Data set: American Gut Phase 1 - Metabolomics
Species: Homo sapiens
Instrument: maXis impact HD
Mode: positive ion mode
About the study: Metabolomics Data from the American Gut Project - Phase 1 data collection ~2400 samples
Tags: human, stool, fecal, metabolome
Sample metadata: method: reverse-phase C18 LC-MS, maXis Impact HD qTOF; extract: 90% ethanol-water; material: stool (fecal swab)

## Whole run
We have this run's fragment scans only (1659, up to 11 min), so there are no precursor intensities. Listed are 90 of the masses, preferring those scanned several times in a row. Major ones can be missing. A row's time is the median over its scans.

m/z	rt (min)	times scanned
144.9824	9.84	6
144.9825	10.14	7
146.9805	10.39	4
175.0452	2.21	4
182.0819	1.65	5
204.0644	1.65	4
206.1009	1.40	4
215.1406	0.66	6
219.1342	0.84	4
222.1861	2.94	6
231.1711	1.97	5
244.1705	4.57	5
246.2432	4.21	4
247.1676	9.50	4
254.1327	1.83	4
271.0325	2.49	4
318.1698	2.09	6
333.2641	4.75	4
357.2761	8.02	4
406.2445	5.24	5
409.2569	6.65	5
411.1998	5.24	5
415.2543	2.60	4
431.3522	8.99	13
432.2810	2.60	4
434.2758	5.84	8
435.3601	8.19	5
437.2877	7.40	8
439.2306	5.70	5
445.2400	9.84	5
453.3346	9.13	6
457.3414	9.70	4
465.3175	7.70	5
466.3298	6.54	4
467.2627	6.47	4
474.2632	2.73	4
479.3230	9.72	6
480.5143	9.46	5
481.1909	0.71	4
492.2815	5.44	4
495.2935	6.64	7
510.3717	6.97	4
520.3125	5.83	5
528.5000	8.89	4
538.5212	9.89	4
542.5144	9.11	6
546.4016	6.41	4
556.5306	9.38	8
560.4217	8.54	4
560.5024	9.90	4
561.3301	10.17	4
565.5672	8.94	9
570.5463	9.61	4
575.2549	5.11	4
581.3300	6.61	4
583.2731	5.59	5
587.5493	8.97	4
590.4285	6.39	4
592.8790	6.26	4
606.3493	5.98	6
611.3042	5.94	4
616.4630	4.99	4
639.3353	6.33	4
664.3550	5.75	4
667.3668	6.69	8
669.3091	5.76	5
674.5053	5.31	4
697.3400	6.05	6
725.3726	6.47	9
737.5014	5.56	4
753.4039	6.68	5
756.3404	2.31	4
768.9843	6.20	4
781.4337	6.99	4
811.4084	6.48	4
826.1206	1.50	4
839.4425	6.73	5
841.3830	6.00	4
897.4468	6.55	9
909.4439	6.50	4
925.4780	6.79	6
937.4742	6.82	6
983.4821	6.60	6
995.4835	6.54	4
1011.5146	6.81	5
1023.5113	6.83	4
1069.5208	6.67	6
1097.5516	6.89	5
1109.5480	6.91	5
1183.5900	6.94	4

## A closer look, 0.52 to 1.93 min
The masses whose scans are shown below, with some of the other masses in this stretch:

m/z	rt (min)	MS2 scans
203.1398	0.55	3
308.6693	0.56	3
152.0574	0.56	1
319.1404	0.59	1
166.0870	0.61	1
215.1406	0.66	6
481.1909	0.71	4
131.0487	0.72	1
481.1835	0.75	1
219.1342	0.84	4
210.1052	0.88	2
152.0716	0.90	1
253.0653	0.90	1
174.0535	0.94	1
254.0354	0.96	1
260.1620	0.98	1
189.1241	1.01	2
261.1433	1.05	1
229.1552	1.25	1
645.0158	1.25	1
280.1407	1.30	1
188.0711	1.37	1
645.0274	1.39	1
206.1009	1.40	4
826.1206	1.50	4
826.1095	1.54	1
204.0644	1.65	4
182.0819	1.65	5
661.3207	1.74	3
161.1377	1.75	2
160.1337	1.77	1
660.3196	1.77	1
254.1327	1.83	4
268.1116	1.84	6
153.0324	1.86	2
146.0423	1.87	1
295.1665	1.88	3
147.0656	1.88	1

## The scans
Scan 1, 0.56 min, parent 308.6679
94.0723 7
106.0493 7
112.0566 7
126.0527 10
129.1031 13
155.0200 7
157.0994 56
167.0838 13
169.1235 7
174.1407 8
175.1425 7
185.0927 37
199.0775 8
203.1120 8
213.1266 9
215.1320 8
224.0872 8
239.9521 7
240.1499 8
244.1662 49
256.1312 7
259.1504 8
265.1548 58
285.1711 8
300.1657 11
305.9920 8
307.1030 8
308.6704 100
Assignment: Fragments with one fitting formula: 106.0493 C3H8NO3+.

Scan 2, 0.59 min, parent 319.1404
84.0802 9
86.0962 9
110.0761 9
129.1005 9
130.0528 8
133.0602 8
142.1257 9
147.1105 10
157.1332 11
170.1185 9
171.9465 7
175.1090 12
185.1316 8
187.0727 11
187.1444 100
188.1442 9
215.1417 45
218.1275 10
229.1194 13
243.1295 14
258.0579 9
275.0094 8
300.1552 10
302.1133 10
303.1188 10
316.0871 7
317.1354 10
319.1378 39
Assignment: Ion formula probably C15H19N4O4+. This spectrum alone may not be enough to confirm it.

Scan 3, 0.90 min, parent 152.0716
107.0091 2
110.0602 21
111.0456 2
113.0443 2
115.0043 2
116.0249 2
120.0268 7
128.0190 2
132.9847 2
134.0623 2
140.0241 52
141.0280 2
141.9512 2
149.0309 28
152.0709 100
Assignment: Ion formula C8H10NO2+; adduct and structure open.

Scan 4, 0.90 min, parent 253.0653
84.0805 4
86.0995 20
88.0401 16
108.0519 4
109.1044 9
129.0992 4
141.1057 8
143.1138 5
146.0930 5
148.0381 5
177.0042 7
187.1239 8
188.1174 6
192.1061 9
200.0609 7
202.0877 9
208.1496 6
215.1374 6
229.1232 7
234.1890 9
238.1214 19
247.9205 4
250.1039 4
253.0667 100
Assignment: Fragments with one fitting formula: 88.0401 C3H6NO2+, 84.0805 C5H10N+.

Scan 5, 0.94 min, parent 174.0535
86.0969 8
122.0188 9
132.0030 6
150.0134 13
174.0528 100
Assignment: Ion formula probably C8H9NNaO2+. Another ion of the same compound would help confirm this.

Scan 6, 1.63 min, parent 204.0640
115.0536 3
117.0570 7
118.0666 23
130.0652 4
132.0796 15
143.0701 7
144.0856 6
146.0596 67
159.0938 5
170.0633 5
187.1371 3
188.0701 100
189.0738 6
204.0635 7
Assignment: Ion formula C11H10NO3+; adduct and structure open.

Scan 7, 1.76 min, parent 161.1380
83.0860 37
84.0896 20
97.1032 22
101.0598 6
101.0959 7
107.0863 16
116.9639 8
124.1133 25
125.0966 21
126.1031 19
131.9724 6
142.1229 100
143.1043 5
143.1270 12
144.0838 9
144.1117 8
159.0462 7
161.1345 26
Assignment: No annotation.

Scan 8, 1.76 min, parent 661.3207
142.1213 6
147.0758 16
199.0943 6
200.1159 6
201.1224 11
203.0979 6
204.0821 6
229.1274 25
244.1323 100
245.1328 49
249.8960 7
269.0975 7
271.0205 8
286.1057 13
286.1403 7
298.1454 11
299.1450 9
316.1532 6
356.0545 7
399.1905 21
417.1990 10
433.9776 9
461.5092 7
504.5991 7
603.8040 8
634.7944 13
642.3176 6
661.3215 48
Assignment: Fragments with one fitting formula: 147.0758 C5H11N2O3+.

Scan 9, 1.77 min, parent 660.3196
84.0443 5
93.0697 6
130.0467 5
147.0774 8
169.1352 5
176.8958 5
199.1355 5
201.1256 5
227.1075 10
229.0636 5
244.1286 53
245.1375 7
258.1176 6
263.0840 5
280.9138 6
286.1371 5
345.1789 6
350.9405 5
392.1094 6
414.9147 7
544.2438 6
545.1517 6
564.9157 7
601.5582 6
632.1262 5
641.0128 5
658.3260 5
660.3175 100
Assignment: Fragments with one fitting formula: 93.0697 C7H9+, 84.0443 C4H6NO+.

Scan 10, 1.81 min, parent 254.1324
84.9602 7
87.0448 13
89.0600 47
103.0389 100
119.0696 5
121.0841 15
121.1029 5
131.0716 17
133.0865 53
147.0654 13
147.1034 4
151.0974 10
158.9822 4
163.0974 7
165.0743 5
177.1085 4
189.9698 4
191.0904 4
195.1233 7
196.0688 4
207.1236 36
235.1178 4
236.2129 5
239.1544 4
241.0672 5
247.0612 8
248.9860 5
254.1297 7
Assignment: Fragments with one fitting formula: 119.0696 C5H11O3+.

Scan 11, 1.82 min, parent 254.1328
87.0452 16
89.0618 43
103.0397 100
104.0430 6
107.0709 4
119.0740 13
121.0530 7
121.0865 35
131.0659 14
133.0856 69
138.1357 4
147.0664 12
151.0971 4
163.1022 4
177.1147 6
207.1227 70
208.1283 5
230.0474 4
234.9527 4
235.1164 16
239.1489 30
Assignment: Reads as magnesium adduct ion (MgC8H21N3O3Na+). Estimated probability 0.52.

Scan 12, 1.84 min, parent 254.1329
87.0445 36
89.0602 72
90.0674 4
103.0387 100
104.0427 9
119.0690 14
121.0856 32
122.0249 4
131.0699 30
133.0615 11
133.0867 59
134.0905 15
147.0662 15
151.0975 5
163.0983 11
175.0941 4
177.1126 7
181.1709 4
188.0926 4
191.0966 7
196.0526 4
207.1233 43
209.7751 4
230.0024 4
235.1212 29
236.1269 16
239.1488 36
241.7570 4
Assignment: Reads as magnesium adduct ion (MgC8H21N3O3Na+). Estimated probability 0.52.

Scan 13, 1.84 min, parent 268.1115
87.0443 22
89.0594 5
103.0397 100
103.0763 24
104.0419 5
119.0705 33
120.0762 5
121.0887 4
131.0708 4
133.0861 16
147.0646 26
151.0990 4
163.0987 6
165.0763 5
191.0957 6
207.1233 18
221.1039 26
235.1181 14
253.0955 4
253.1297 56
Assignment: Fragments with one fitting formula: 87.0443 C4H7O2+.

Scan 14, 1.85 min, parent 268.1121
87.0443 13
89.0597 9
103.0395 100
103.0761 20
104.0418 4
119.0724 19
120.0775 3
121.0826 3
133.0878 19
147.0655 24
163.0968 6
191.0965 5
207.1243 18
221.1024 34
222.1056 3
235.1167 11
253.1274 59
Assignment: Fragments with one fitting formula: 103.0761 C5H11O2+, 89.0597 C4H9O2+, 87.0443 C4H7O2+.

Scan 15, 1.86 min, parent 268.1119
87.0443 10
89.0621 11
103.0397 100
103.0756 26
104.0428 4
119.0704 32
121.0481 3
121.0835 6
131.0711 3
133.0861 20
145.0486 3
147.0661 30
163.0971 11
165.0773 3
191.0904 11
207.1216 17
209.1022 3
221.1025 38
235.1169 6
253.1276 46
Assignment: Fragments with one fitting formula: 103.0756 C5H11O2+, 87.0443 C4H7O2+.

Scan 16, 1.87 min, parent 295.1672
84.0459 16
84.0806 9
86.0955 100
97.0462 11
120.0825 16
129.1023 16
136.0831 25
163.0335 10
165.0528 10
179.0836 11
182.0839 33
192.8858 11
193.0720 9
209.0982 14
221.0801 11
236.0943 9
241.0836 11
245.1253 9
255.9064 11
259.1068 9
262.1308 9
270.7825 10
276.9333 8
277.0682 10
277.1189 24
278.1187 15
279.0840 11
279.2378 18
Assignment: Formula candidates: C12H27N2O4S+, score 0.15. Fragments with one fitting formula: 129.1023 C6H13N2O+, 86.0955 C5H12N+, 84.0806 C5H10N+.

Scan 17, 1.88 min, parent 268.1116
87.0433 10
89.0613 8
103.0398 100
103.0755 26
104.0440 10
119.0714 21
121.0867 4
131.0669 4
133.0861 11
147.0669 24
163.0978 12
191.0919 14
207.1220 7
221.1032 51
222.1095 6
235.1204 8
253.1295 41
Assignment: Fragments with one fitting formula: 103.0755 C5H11O2+, 87.0433 C4H7O2+.

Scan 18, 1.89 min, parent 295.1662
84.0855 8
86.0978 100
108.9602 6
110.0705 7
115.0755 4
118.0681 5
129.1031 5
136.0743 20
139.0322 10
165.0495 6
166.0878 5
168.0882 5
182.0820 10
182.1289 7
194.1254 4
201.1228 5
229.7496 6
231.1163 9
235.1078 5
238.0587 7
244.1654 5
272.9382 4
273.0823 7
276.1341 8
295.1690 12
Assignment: Ion formula C15H23N2O4+; adduct and structure open. A better scan would help confirm this.

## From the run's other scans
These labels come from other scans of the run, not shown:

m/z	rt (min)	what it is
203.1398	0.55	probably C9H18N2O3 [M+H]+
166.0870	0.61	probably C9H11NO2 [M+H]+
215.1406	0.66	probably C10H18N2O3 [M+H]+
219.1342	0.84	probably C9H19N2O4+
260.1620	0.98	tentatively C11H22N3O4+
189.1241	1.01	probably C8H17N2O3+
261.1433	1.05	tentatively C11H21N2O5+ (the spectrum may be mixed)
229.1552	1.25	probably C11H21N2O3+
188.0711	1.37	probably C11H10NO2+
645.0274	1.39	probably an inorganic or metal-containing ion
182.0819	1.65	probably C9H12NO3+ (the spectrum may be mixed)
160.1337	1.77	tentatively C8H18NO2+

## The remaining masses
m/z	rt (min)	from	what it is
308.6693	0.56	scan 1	unlabelled
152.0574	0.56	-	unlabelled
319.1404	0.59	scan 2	tentatively C15H19N4O4+
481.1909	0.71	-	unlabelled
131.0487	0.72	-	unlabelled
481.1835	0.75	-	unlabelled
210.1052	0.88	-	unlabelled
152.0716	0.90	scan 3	probably C8H10NO2+
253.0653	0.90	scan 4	unlabelled
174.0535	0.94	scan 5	tentatively C8H9NNaO2+
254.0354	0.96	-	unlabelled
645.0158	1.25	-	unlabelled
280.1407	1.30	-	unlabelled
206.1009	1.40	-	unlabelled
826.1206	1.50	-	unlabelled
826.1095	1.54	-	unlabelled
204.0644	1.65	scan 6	probably C11H10NO3+
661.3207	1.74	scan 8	unlabelled
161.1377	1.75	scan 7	unlabelled
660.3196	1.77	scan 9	unlabelled
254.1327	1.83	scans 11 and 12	probably a magnesium adduct ion
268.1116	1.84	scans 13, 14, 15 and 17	unlabelled
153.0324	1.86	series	probably a PEG-type polymer or detergent, in a series 44.026 Da apart in neutral mass
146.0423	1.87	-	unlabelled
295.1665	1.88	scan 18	probably C15H23N2O4+
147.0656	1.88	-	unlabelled